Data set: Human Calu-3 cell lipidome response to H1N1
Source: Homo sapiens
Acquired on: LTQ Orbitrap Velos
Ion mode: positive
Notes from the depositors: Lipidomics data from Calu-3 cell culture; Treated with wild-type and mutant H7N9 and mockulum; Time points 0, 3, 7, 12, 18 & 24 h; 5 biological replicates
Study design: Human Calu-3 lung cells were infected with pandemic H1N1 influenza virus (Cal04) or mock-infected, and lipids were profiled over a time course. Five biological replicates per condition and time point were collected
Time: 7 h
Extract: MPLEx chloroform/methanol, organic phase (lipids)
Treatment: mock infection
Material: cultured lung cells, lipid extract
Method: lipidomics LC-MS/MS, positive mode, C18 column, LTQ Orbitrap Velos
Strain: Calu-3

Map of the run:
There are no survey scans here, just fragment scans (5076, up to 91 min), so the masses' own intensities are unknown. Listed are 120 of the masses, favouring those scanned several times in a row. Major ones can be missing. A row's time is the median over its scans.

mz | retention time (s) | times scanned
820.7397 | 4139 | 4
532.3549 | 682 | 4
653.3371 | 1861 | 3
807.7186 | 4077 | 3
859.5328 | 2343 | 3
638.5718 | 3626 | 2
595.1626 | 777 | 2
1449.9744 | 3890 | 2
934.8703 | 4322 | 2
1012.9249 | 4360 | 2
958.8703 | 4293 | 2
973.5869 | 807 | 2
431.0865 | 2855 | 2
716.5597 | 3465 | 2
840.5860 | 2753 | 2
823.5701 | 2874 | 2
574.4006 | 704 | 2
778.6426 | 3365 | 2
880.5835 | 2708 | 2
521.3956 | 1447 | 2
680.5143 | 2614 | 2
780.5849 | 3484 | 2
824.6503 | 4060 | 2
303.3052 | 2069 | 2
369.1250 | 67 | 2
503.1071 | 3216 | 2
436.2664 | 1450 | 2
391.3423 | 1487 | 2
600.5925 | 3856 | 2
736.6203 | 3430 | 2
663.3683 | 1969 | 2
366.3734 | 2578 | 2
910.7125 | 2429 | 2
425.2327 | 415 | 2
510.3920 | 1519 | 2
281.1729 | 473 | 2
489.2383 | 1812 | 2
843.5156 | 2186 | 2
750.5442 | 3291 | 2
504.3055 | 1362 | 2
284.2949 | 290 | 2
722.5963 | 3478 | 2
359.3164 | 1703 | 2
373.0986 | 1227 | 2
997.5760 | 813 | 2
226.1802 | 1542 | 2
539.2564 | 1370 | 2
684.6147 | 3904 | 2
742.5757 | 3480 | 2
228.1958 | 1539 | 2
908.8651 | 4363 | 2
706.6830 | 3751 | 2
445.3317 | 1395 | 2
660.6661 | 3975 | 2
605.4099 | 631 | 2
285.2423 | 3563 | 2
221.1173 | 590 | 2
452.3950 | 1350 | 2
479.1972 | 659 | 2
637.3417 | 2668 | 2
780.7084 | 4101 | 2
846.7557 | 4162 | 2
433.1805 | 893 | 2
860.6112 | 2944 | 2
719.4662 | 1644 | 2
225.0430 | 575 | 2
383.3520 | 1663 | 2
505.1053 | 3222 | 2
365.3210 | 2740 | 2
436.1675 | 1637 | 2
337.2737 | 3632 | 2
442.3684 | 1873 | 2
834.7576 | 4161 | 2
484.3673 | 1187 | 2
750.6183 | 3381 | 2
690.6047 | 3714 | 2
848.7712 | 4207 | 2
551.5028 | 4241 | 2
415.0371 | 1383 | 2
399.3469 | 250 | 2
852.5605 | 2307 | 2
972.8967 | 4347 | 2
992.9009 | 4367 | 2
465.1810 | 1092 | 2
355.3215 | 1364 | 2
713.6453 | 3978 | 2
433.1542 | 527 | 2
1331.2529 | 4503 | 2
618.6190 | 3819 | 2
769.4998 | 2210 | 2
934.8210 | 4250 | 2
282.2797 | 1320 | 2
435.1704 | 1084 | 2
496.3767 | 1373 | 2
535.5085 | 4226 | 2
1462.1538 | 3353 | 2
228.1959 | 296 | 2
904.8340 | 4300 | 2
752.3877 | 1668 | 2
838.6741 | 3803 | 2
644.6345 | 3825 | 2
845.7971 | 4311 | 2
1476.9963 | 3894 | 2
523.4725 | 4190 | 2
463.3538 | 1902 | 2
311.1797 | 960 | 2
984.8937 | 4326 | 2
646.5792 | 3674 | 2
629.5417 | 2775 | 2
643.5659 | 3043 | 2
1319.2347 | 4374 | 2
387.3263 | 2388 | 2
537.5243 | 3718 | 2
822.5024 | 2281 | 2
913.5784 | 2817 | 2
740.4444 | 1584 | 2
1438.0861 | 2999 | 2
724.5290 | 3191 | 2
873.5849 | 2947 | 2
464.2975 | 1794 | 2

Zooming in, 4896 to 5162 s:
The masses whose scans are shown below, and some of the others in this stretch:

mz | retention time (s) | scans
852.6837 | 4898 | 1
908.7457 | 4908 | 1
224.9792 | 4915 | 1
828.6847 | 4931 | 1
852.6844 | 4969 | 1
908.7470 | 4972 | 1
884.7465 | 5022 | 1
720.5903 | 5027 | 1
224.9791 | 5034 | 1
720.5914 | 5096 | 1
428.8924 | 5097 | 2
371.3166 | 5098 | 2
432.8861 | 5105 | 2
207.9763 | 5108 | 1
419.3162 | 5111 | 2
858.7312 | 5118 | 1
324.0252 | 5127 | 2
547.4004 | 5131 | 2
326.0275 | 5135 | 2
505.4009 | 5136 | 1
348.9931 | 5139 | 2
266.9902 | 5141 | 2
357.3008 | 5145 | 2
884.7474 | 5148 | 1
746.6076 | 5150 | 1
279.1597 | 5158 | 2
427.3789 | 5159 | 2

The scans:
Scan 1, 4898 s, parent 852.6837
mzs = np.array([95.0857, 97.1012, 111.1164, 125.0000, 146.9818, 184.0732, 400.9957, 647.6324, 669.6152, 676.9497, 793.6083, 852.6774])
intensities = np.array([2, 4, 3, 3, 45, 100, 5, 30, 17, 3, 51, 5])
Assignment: Best ion formula, uncertain: C48H96NNaO7P+. Another ion of the same compound would help confirm this. Confidence 0.60.
Peak assignments: 852.6774 C48H96NNaO7P+ precursor | 793.6083 C45H87NaO7P+ | 669.6152 C43H82NaO3+ | 146.9818 C2H5NaO4P+ | 97.1012 C7H13+

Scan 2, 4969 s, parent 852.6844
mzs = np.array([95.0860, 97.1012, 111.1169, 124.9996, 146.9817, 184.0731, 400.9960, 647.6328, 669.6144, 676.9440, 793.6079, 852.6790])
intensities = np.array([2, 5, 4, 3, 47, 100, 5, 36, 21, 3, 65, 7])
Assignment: Neutral losses: C3H9N to 793.6079. Fragments with one fitting formula: 97.1012 C7H13+. Formula: undetermined. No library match.

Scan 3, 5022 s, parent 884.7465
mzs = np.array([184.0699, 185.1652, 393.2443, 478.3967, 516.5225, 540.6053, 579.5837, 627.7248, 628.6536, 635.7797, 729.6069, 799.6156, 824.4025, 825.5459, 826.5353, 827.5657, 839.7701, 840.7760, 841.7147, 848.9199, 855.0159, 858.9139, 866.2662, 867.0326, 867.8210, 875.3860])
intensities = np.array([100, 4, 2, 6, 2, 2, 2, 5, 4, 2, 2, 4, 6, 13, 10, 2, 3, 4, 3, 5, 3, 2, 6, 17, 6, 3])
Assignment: Best ion formula, uncertain: C52H103NO7P+.

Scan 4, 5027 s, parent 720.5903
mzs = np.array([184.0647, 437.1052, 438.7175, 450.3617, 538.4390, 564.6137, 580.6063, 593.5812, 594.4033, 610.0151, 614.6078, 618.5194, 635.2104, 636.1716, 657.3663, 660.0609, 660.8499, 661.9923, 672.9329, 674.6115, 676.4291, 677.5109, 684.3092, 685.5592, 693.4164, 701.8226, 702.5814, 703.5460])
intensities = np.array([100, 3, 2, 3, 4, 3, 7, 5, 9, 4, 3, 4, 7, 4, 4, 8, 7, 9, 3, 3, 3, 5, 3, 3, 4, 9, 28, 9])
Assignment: Best ion formula, uncertain: C40H83NO7P+. Confidence 0.80.
Peak assignments: 702.5814 C40H81NO6P+

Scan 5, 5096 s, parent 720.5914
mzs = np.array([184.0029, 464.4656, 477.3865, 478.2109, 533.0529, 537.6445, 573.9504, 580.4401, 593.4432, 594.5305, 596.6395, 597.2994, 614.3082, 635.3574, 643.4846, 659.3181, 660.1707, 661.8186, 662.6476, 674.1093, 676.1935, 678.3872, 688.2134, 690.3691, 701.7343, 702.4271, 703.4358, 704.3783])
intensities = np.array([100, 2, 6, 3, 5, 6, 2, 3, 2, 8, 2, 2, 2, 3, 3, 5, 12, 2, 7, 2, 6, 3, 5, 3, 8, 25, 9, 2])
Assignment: Best ion formula, uncertain: C40H83NO7P+.

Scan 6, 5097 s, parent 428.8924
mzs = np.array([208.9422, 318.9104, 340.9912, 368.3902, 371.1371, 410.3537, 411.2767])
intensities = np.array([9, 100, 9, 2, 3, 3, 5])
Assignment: Composition C9H16Cl6O4P+; not identified further. A better scan would help confirm this. Much of the strong signal is not assigned to this ion.

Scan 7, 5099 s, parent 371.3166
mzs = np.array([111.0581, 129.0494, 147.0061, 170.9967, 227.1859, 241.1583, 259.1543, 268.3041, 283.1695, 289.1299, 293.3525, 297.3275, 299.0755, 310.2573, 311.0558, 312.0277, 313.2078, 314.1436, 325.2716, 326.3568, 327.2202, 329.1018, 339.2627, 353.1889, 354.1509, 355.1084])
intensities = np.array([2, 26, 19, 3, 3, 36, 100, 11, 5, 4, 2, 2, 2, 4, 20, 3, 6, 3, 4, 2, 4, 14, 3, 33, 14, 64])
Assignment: Composition C22H43O4+; not identified further. A better scan would help confirm this. Much of the strong signal is not assigned to this ion.

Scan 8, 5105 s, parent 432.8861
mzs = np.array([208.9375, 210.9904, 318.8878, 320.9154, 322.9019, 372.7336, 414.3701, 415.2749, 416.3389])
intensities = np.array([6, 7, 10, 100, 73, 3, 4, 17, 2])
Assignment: Reads as inorganic or metal-containing ion. A better scan would help confirm this. Confidence 0.78.

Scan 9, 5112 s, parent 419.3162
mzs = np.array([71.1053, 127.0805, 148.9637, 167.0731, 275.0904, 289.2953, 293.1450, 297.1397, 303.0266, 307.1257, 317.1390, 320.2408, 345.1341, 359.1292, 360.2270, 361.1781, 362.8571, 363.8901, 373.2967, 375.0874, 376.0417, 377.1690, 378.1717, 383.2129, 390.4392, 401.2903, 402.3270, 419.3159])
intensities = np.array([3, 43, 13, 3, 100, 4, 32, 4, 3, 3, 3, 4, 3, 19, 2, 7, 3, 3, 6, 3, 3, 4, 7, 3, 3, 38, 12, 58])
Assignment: Best ion formula, uncertain: C26H43O4+. A better scan would help confirm this. Much of the strong signal is not assigned to this ion.

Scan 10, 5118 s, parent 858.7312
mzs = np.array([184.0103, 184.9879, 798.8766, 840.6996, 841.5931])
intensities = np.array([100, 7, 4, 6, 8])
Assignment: Best ion formula, uncertain: C50H101NO7P+. Another ion of the same compound would help confirm this. Much of the strong signal is not assigned to this ion.

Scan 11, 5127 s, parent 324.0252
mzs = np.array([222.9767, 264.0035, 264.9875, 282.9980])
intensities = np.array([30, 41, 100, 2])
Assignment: Neutral losses: C2H4O2 to 264.0035. Tentative formulas, best first: C8H16KNO8P+, score 0.10. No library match.

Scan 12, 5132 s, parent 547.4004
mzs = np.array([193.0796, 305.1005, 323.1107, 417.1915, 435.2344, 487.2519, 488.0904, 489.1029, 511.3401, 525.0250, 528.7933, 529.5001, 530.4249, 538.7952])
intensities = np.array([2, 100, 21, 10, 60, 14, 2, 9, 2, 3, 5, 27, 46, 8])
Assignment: Composition C33H55O6+; not identified further. A better scan would help confirm this. Much of the strong signal is not assigned to this ion.

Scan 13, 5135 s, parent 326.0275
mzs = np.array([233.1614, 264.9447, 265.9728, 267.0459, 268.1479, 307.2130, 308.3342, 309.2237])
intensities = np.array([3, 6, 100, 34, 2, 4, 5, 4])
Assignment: Reads as inorganic or metal-containing ion. A better scan would help confirm this. Confidence 0.78.

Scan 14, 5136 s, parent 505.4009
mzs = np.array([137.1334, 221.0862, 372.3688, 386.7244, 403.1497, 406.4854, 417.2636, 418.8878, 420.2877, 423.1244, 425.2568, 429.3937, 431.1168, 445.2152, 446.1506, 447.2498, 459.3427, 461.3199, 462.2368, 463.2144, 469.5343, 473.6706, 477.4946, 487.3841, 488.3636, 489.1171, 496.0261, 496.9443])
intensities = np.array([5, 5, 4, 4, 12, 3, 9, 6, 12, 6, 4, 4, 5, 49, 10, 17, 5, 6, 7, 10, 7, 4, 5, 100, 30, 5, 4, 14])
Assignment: Best ion formula, uncertain: C30H53N2O4+.

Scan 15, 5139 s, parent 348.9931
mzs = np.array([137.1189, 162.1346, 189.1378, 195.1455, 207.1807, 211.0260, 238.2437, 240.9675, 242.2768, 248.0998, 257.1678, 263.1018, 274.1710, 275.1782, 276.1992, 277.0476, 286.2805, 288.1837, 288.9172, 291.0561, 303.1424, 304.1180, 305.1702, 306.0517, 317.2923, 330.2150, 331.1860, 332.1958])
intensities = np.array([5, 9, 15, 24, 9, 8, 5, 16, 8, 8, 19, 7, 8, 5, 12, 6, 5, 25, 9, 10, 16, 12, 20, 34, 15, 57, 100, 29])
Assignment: Reads as inorganic or metal-containing ion. A better scan would help confirm this. Confidence 0.78.

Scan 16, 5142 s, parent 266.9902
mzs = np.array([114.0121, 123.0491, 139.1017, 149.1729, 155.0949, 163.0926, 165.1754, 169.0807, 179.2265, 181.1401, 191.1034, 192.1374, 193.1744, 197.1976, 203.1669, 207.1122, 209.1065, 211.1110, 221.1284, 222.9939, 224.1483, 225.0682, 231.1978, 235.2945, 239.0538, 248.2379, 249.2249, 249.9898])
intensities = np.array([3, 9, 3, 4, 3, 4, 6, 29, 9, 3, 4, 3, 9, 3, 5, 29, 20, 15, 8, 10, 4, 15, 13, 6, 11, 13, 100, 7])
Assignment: Reads as inorganic or metal-containing ion. A better scan would help confirm this. Confidence 0.78.

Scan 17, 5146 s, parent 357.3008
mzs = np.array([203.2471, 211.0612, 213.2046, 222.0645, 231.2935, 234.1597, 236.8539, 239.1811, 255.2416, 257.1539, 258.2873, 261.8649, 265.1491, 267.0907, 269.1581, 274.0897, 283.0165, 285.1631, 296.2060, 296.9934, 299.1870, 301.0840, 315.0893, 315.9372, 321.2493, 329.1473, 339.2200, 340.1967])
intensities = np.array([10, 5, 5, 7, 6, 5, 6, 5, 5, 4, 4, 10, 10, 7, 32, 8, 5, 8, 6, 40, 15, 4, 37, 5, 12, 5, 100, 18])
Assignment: Best ion formula, uncertain: C21H41O4+. A better scan would help confirm this.

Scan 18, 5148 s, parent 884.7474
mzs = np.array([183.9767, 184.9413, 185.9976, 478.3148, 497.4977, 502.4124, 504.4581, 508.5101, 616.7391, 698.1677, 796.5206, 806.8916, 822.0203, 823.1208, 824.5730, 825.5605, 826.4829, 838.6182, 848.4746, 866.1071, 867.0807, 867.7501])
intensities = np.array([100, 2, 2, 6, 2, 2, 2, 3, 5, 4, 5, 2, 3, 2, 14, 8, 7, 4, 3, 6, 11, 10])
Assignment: Best ion formula, uncertain: C52H103NO7P+. A better scan would help confirm this. Confidence 0.71.

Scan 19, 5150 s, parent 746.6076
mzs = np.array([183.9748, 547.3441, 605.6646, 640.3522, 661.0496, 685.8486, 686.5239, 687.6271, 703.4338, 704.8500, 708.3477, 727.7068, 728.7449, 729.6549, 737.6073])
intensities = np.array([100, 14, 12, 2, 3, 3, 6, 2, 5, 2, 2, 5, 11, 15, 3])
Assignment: Best ion formula, uncertain: C42H85NO7P+. A better scan would help confirm this. Much of the strong signal is not assigned to this ion.

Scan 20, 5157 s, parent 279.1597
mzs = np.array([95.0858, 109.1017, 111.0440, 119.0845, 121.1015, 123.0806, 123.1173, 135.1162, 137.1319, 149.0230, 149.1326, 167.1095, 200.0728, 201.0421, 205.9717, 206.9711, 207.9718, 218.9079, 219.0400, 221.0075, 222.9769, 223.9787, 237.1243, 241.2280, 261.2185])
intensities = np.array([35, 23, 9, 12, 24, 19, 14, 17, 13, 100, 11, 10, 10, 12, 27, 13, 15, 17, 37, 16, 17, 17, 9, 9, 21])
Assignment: Ion C16H23O4+, likely [M+H]+ of C16H22O4; structure open. Confidence 0.77. Class: Benzene and substituted derivatives.
Chance of each structure for C16H22O4 [M+H]+: Dibutyl phthalate, CCCCOC(=O)c1ccccc1C(=O)OCCCC (10%) | Octyl hydrogen phthalate, CCCCCCCCOC(=O)c1ccccc1C(=O)O (3%) | something else (87%)
Peak assignments: 149.1326 C11H17+ | 149.0230 C8H5O3+ | 137.1319 C10H17+ | 135.1162 C10H15+ | 123.1173 C9H15+ | 123.0806 C8H11O+ | 121.1015 C9H13+ | 111.0440 C6H7O2+ | 109.1017 C8H13+ | 95.0858 C7H11+

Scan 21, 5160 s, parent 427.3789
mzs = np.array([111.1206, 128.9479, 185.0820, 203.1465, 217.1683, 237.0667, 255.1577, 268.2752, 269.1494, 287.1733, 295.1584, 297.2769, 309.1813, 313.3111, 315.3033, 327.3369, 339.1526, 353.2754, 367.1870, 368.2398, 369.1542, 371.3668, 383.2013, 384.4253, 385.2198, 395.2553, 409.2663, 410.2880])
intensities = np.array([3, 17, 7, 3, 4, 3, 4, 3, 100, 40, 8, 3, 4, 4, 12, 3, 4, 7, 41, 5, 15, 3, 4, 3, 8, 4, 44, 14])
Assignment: Composition C26H51O4+; not identified further. A better scan would help confirm this. Much of the strong signal is not assigned to this ion.

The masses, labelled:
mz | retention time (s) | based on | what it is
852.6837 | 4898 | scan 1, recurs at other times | tentatively C48H96NNaO7P+ (perhaps background, or a peak's tail)
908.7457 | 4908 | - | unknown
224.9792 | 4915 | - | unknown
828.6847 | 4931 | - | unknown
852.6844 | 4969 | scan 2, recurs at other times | unknown (perhaps background, or a peak's tail)
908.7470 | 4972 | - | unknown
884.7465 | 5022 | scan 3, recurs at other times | tentatively C52H103NO7P+ (perhaps background, or a peak's tail)
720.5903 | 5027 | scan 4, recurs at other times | tentatively C40H83NO7P+ (perhaps background, or a peak's tail)
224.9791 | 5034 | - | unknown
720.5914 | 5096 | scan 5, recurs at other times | tentatively C40H83NO7P+ (perhaps background, or a peak's tail)
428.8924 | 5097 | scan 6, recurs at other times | probably C9H16Cl6O4P+ (the spectrum may be mixed) (perhaps background, or a peak's tail)
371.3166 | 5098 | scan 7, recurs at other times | probably C22H43O4+ (the spectrum may be mixed) (perhaps background, or a peak's tail)
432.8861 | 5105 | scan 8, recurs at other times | probably an inorganic or metal-containing ion (perhaps background, or a peak's tail)
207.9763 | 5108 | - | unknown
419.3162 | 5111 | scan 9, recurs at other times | tentatively C26H43O4+ (the spectrum may be mixed) (perhaps background, or a peak's tail)
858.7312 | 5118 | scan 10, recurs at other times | tentatively C50H101NO7P+ (the spectrum may be mixed) (perhaps background, or a peak's tail)
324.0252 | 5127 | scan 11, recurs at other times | unknown (perhaps background, or a peak's tail)
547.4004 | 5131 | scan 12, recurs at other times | probably C33H55O6+ (the spectrum may be mixed) (perhaps background, or a peak's tail)
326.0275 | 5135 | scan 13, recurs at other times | probably an inorganic or metal-containing ion (perhaps background, or a peak's tail)
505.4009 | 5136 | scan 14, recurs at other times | tentatively C30H53N2O4+ (perhaps background, or a peak's tail)
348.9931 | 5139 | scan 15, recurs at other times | probably an inorganic or metal-containing ion (perhaps background, or a peak's tail)
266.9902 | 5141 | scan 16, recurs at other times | probably an inorganic or metal-containing ion (perhaps background, or a peak's tail)
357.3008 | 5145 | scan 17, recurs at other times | tentatively C21H41O4+ (perhaps background, or a peak's tail)
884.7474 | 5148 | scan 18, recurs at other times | tentatively C52H103NO7P+ (perhaps background, or a peak's tail)
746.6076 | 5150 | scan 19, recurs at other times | tentatively C42H85NO7P+ (the spectrum may be mixed) (perhaps background, or a peak's tail)
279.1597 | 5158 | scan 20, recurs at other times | probably C16H22O4 [M+H]+ (perhaps background, or a peak's tail)
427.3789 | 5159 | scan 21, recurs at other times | probably C26H51O4+ (the spectrum may be mixed) (perhaps background, or a peak's tail)